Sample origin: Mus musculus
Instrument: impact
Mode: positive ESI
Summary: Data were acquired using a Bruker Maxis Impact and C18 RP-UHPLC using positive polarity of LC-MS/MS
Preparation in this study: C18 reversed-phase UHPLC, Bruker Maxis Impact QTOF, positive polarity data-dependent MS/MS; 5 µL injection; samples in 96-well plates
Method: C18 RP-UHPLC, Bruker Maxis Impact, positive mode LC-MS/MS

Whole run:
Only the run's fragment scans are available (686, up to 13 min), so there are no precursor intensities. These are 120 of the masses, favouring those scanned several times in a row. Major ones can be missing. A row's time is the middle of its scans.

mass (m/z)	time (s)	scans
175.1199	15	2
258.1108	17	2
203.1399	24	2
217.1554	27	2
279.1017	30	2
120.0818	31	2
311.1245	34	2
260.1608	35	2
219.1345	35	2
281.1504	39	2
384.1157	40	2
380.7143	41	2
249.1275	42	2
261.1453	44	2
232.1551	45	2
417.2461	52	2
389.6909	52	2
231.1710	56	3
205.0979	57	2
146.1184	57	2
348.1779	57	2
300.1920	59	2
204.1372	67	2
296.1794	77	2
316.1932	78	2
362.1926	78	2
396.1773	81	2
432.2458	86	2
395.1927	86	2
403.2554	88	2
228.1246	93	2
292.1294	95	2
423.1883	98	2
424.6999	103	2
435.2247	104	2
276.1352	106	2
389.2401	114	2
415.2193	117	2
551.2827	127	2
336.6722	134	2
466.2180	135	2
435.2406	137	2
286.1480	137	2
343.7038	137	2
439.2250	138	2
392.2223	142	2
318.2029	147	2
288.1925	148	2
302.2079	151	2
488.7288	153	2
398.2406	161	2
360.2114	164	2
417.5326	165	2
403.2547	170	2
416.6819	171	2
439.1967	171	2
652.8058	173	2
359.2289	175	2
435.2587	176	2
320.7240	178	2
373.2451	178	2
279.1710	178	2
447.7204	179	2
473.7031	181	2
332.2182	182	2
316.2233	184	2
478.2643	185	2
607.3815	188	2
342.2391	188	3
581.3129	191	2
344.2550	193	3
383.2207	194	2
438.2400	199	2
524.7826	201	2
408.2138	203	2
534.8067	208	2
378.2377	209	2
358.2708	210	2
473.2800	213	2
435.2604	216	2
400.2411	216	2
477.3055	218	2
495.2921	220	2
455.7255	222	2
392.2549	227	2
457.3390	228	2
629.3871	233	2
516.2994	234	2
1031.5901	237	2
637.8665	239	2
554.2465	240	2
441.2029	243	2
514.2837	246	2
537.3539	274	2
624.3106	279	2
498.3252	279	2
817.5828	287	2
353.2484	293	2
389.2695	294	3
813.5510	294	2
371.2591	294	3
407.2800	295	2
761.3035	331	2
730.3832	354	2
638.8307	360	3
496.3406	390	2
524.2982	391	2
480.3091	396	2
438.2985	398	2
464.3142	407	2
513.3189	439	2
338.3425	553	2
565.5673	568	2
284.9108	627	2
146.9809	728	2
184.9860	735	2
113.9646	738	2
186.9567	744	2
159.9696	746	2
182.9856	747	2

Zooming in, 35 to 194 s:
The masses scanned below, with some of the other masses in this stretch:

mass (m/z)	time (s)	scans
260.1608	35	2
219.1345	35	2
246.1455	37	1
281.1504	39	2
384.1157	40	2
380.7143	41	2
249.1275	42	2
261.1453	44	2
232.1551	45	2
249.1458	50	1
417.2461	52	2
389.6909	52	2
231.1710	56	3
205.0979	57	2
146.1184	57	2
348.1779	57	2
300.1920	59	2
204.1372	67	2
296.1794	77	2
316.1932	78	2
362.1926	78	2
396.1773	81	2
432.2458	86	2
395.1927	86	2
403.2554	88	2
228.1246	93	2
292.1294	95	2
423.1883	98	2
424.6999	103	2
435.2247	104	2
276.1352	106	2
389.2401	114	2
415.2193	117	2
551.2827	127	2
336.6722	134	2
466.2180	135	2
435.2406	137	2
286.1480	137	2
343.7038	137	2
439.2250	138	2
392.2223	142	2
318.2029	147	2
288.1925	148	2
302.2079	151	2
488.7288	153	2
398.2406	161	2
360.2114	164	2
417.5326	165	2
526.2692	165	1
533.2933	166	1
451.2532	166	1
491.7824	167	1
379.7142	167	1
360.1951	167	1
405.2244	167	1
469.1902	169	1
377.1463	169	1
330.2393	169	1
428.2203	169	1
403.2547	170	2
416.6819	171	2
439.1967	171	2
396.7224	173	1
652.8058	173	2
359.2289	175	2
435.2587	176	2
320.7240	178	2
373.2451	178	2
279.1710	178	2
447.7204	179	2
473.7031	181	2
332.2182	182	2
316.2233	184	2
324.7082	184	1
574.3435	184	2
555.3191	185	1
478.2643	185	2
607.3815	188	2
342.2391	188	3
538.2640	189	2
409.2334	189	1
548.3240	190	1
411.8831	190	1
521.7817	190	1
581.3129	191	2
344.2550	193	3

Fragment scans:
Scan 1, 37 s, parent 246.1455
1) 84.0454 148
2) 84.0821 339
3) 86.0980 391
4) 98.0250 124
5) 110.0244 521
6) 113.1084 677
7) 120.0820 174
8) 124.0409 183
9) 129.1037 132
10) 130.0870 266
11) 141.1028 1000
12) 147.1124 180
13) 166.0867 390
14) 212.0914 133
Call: C10H20N3O4+; most likely C10H19N3O4 as [M+H]+. No structure assigned. Confidence 0.99.
Peaks: 84.0454: C4H6NO+ (loss of C6H14N2O3); 84.0821: C5H10N+ (loss of C5H10N2O4); 98.0250: C4H4NO2+ (loss of C6H16N2O2); 110.0244: C5H4NO2+; 113.1084: C6H13N2+ (loss of C4H7NO4); 124.0409: C6H6NO2+; 130.0870: C6H12NO2+ (loss of C4H8N2O2); 141.1028: C7H13N2O+ (loss of C3H7NO3); 166.0867: C9H12NO2+
Structure candidates for C10H19N3O4 [M+H]+, most likely first: 0.44 Asn-Leu, CC(C)CC(NC(=O)C(N)CC(N)=O)C(=O)O; 0.56 other

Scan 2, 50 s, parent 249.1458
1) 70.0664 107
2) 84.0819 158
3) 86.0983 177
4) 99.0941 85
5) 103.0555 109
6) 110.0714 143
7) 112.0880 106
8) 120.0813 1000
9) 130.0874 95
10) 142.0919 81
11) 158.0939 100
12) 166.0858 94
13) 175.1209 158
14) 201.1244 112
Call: By mass alone: 130.0874 C6H12NO2+, 110.0714 C5H8N3+, 84.0819 C5H10N+.

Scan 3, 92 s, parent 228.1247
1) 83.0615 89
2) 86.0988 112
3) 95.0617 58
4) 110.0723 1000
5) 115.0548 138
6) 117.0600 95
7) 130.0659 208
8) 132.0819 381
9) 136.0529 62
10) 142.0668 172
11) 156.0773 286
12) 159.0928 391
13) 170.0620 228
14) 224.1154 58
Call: By mass alone: 159.0928 C10H11N2+, 83.0615 C4H7N2+. Tentative formulas, best first: C12H14N5+, score 0.35.

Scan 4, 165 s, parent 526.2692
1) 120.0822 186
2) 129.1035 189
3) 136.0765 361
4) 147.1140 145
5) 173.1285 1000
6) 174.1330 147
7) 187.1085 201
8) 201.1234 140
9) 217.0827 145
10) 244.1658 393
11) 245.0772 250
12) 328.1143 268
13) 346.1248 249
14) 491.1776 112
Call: Unknown.

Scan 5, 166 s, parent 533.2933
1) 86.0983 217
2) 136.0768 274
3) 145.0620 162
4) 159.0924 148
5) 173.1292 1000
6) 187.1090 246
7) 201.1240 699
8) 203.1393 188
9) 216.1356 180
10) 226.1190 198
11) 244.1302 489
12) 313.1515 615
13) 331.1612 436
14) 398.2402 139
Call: C22H41N6O9+; most likely C22H40N6O9 as [M+H]+. No structure assigned. Confidence 0.74.
Peaks: 145.0620: C5H9N2O3+; 159.0924: C10H11N2+; 173.1292: C8H17N2O2+; 187.1090: C8H15N2O3+; 201.1240: C9H17N2O3+; 203.1393: C9H19N2O3+; 216.1356: C9H18N3O3+; 226.1190: C10H16N3O3+; 244.1302: C10H18N3O4+

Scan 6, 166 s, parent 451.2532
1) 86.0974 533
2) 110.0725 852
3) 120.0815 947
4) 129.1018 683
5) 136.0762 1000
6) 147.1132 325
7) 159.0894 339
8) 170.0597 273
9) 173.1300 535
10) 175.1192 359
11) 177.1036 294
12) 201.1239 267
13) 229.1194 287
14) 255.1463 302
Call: By mass alone: 147.1132 C6H15N2O2+, 86.0974 C5H12N+.

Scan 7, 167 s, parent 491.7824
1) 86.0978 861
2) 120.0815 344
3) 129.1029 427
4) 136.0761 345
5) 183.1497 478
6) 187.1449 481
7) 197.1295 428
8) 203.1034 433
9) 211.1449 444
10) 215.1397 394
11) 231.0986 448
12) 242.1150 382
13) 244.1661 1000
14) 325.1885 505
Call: Not annotated.

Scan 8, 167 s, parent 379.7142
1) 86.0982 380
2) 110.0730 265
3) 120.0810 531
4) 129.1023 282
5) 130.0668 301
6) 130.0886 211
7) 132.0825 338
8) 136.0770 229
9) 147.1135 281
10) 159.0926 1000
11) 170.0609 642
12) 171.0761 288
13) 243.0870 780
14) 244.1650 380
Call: By mass alone: 159.0926 C10H11N2+, 147.1135 C6H15N2O2+.

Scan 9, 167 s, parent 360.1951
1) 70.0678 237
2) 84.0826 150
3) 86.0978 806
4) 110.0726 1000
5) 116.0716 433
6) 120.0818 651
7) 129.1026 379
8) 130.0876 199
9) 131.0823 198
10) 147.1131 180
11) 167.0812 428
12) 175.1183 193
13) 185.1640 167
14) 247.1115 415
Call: C16H30N3O4S+; most likely C16H29N3O4S as [M+H]+. No structure assigned. This scan alone may not settle the call. Confidence 0.75.
Peaks: 86.0978: C5H12N+; 110.0726: C5H8N3+; 116.0716: C5H10NO2+; 130.0876: C6H12NO2+; 131.0823: C5H11N2O2+; 147.1131: C6H15N2O2+; 247.1115: C10H19N2O3S+ (loss of C6H11NO)
Structure candidates for C16H29N3O4S [M+H]+, most likely first: 0.19 Met-Pro-Ile, CCC(C)C(NC(=O)C1CCCN1C(=O)C(N)CCSC)C(=O)O; 0.15 Met-Pro-Leu, CSCCC(N)C(=O)N1CCCC1C(=O)NC(CC(C)C)C(=O)O; 0.66 other

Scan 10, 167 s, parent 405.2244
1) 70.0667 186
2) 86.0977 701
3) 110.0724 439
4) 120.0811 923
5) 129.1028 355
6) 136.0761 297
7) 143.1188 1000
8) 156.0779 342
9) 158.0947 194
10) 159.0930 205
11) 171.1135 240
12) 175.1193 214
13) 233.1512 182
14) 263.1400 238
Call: By mass alone: 159.0930 C10H11N2+, 143.1188 C7H15N2O+.

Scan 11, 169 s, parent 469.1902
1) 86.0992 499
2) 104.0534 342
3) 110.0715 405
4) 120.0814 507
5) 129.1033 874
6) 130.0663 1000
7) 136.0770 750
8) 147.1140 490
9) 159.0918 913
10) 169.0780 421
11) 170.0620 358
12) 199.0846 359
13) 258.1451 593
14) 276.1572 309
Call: By mass alone: 159.0918 C10H11N2+, 147.1140 C6H15N2O2+, 130.0663 C9H8N+, 110.0715 C5H8N3+.

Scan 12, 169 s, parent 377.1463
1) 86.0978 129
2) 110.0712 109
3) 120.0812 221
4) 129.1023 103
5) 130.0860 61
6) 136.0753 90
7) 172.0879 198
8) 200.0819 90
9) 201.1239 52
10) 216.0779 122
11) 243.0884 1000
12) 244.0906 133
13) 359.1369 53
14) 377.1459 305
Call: Likely Riboflavin, Cc1cc2nc3c(=O)[nH]c(=O)nc-3n(CC(O)C(O)C(O)CO)c2cc1C (C17H20N4O6, [M+H]+). Confidence 0.86. Class: Pteridines and derivatives.
Peaks: 86.0978: C5H12N+; 110.0712: C5H8N3+; 172.0879: C10H10N3+; 200.0819: C11H10N3O+ (loss of C6H11NO5); 201.1239: C9H17N2O3+ (loss of C8H4N2O3); 216.0779: C11H10N3O2+ (loss of C6H11NO4); 359.1369: C17H19N4O5+ (loss of H2O); 377.1459: C17H21N4O6+ precursor
Structure candidates for C17H20N4O6 [M+H]+, most likely first: 0.86 Riboflavin, Cc1cc2nc3c(=O)[nH]c(=O)nc-3n(CC(O)C(O)C(O)CO)c2cc1C; 0.14 other

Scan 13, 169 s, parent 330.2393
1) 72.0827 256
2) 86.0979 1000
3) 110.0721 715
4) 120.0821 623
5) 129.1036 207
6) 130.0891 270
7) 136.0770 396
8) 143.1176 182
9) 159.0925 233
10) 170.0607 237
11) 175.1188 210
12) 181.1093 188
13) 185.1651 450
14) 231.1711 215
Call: C16H32N3O4+; most likely C16H31N3O4 as [M+H]+. No structure assigned. Confidence 0.90.
Peaks: 86.0979: C5H12N+; 110.0721: C5H8N3+; 159.0925: C10H11N2+; 170.0607: C11H8NO+; 185.1651: C10H21N2O+ (loss of C6H11NO3); 231.1711: C11H23N2O3+ (loss of C5H9NO)

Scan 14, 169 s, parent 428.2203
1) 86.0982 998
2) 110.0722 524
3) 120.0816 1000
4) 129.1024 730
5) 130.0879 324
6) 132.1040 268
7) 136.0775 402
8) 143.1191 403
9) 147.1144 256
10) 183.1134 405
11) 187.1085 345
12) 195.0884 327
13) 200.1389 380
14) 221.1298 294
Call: By mass alone: 143.1191 C7H15N2O+.

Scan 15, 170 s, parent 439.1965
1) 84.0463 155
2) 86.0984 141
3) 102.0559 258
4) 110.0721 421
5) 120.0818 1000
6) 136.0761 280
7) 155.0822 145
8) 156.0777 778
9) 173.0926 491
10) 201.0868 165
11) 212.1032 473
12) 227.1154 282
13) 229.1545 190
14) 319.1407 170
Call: By mass alone: 173.0926 C7H13N2O3+, 156.0777 C6H10N3O2+, 155.0822 C7H11N2O2+, 102.0559 C4H8NO2+.

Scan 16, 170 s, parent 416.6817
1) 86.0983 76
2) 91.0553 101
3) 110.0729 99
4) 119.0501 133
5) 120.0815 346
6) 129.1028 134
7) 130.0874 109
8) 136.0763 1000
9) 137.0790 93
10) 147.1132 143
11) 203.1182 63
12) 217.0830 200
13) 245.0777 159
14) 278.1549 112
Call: By mass alone: 147.1132 C6H15N2O2+, 130.0874 C6H12NO2+, 91.0553 C7H7+.

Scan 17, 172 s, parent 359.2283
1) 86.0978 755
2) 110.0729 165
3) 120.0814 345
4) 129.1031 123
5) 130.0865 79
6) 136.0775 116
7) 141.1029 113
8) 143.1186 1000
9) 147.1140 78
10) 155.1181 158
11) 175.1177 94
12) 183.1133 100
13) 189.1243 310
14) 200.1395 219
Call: Ion formula probably C16H31N4O5+. This scan alone may not settle the call. Confidence 0.73.
Peaks: 86.0978: C5H12N+; 130.0865: C6H12NO2+; 141.1029: C7H13N2O+; 143.1186: C7H15N2O+; 147.1140: C6H15N2O2+; 155.1181: C8H15N2O+; 183.1133: C9H15N2O2+ (loss of C7H16N2O3); 189.1243: C8H17N2O3+ (loss of C8H14N2O2); 200.1395: C9H18N3O2+ (loss of C7H13NO3)

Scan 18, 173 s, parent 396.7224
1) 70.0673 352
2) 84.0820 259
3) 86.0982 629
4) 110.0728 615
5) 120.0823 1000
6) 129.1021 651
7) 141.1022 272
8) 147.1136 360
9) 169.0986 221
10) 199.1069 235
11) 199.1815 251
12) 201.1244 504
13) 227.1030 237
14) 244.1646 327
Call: By mass alone: 147.1136 C6H15N2O2+.

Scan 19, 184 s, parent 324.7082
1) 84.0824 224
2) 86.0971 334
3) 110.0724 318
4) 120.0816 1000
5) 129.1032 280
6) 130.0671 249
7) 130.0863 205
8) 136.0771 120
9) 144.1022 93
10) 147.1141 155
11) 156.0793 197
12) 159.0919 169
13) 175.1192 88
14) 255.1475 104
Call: By mass alone: 86.0971 C5H12N+.

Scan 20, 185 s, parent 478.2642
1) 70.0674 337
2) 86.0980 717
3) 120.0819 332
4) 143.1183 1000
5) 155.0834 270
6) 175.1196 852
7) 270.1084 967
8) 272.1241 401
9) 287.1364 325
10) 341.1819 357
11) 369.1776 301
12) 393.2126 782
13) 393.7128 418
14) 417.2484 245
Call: Not annotated.

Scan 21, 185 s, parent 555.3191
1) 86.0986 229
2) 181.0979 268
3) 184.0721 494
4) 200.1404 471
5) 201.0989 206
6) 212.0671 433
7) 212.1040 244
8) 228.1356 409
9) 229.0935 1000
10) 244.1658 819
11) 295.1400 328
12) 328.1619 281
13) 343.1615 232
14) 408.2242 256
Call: Unknown.

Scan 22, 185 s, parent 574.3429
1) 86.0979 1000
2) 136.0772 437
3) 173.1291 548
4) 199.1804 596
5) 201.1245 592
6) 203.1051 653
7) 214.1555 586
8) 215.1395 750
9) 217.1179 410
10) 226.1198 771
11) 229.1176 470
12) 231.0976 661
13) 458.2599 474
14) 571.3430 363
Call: C26H48N5O9+; most likely C26H47N5O9 as [M+H]+. No structure assigned. This scan alone may not settle the call. Confidence 0.90.
Peaks: 86.0979: C5H12N+; 173.1291: C8H17N2O2+; 201.1245: C9H17N2O3+; 214.1555: C10H20N3O2+; 215.1395: C10H19N2O3+; 226.1198: C10H16N3O3+; 229.1176: C8H15N5O3+•; 231.0976: C7H13N5O4+•

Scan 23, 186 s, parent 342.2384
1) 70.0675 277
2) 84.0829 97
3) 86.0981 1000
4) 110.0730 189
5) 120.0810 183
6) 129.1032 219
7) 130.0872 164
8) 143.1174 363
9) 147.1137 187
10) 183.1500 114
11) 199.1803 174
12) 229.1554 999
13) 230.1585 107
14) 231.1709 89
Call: Ion formula probably C17H32N3O4+. Confidence 0.54. Class: Carboxylic acids and derivatives.
Peaks: 130.0872: C6H12NO2+; 147.1137: C6H15N2O2+ (loss of C11H17NO2); 183.1500: C10H19N2O+ (loss of C7H13NO3); 229.1554: C11H21N2O3+ (loss of C6H11NO); 231.1709: C11H23N2O3+ (loss of C6H9NO)
Structure candidates for C17H31N3O4 [M+H]+, most likely first: 0.16 diprotin A, CCC(C)C(N)C(=O)N1CCCC1C(=O)NC(C(=O)O)C(C)CC; 0.09 Leu-Leu-Pro, CC(C)CC(N)C(=O)NC(CC(C)C)C(=O)N1CCCC1C(=O)O; 0.04 Leu-Ile-Pro, CCC(C)C(NC(=O)C(N)CC(C)C)C(=O)N1CCCC1C(=O)O; 0.04 Leu-Pro-Ile, CCC(C)C(NC(=O)C1CCCN1C(=O)C(N)CC(C)C)C(=O)O; 0.04 Ile-Leu-Pro, CCC(C)C(N)C(=O)NC(CC(C)C)C(=O)N1CCCC1C(=O)O; 0.63 other

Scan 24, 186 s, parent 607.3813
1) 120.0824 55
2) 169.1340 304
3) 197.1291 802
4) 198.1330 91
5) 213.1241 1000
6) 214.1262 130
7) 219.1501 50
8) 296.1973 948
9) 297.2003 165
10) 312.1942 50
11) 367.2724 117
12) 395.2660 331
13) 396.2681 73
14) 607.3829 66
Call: Tentatively CC(C)C(NC(=O)C1CCCN1)C(=O)NC(C(=O)NC(C(=O)N1CCCC1C(=O)N1CCCC1C(=O)O)C(C)C)C(C)C or a related isomer (C30H50N6O7, [M+H]+). Confidence 0.64. Class: Polypeptides.
Peaks: 169.1340: C9H17N2O+; 197.1291: C10H17N2O2+; 213.1241: C10H17N2O3+; 219.1501: C13H19N2O+; 312.1942: C15H26N3O4+; 395.2660: C20H35N4O4+; 607.3829: C30H51N6O7+ precursor

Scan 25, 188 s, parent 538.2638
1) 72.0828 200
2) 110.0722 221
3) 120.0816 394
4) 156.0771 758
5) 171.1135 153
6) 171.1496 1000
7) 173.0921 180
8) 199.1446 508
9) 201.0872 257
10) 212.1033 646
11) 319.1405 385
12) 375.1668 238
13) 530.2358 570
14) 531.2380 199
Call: By mass alone: 156.0771 C6H10N3O2+.

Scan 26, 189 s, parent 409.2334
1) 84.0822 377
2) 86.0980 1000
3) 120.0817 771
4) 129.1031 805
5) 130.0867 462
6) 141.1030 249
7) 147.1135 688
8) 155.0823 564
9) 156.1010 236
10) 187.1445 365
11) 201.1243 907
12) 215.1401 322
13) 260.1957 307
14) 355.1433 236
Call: By mass alone: 155.0823 C7H11N2O2+, 147.1135 C6H15N2O2+, 141.1030 C7H13N2O+, 130.0867 C6H12NO2+.

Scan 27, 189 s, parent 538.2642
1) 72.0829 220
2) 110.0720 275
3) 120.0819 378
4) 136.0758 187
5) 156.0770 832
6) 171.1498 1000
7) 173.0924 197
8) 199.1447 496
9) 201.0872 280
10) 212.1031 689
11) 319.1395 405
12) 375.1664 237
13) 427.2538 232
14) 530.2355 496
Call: By mass alone: 173.0924 C7H13N2O3+, 156.0770 C6H10N3O2+, 110.0720 C5H8N3+.

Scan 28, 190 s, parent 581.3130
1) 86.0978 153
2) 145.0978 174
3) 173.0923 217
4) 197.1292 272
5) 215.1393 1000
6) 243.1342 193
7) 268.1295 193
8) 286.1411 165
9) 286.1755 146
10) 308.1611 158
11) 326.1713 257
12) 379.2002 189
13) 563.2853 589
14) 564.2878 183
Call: By mass alone: 173.0923 C7H13N2O3+, 145.0978 C6H13N2O2+.

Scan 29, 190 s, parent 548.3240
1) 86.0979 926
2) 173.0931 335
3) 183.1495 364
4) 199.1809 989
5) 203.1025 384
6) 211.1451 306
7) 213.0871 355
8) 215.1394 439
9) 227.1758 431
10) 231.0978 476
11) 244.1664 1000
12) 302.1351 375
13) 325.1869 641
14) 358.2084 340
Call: By mass alone: 173.0931 C7H13N2O3+.

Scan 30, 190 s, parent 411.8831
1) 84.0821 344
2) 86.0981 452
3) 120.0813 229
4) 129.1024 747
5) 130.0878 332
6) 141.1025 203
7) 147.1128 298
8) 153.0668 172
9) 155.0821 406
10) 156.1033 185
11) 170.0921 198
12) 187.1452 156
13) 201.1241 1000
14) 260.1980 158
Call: By mass alone: 156.1033 C8H14NO2+, 155.0821 C7H11N2O2+, 153.0668 C7H9N2O2+, 147.1128 C6H15N2O2+.

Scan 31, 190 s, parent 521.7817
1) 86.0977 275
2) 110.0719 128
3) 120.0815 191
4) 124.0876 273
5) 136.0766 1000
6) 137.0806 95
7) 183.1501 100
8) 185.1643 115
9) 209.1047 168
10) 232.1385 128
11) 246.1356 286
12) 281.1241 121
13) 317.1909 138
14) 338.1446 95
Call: By mass alone: 124.0876 C6H10N3+, 110.0719 C5H8N3+.

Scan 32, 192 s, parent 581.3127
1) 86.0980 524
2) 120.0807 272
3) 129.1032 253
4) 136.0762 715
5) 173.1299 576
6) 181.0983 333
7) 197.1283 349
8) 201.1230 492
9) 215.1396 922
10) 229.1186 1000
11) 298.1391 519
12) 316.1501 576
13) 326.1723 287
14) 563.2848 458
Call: Not annotated.

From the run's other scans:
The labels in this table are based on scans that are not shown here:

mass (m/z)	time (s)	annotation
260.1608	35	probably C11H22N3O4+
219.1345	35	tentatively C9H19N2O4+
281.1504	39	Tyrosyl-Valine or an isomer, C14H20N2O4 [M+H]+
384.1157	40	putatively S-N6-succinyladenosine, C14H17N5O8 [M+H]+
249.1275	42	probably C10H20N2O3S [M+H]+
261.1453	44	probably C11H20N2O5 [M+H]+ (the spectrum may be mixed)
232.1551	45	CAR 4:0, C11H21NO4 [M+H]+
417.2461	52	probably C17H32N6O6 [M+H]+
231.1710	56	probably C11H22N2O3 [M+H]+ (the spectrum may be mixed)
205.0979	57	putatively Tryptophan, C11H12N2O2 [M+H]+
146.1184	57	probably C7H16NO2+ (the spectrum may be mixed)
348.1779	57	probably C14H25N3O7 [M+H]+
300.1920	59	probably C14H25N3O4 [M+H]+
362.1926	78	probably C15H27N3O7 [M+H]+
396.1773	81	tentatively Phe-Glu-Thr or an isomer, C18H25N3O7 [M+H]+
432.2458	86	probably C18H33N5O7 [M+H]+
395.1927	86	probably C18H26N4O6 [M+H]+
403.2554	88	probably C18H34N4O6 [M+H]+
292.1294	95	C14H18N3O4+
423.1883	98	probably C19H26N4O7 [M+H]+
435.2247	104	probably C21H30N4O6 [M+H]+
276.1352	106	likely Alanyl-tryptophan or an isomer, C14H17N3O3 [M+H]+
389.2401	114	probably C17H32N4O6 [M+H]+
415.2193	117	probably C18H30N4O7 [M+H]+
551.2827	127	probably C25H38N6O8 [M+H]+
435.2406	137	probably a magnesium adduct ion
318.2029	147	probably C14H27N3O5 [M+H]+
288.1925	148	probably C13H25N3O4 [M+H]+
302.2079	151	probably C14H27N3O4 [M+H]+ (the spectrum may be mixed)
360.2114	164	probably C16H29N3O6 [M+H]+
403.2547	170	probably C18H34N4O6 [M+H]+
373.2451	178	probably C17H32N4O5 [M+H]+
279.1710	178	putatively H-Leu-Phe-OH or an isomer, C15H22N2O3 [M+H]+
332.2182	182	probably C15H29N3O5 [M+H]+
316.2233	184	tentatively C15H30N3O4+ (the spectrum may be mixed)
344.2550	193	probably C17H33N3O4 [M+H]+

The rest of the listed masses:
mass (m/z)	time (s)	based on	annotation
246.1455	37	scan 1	probably C10H19N3O4 [M+H]+
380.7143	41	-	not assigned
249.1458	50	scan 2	not assigned
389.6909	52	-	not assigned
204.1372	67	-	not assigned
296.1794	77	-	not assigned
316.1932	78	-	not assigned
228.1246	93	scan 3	not assigned
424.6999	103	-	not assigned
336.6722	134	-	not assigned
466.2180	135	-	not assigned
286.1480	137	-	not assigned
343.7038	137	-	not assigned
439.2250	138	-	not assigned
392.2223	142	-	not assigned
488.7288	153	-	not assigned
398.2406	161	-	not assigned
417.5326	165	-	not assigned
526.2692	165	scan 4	not assigned
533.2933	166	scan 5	probably C22H40N6O9 [M+H]+
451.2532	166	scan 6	not assigned
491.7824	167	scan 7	not assigned
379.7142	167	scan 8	not assigned
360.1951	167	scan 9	probably C16H29N3O4S [M+H]+
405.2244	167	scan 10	not assigned
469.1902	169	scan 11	not assigned
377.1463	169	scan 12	likely Riboflavin, C17H20N4O6 [M+H]+
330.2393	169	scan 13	probably C16H31N3O4 [M+H]+
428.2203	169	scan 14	not assigned
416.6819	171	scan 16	not assigned
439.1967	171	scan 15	not assigned
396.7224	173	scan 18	not assigned
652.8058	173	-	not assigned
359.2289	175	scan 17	tentatively C16H31N4O5+
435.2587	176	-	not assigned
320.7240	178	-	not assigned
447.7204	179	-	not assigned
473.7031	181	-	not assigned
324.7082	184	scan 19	not assigned
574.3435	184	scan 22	probably C26H47N5O9 [M+H]+
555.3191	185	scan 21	not assigned
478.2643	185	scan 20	not assigned
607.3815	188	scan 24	tentatively CC(C)C(NC(=O)C1CCCN1)C(=O)NC(C(=O)NC(C(=O)N1CCCC1C(=O)N1CCCC1C(=O)O)C(C)C)C(C)C or an isomer, C30H50N6O7 [M+H]+
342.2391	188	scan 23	tentatively C17H32N3O4+
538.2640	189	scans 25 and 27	not assigned
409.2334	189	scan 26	not assigned
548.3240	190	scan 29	not assigned
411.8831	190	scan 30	not assigned
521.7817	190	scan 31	not assigned
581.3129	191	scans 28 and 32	not assigned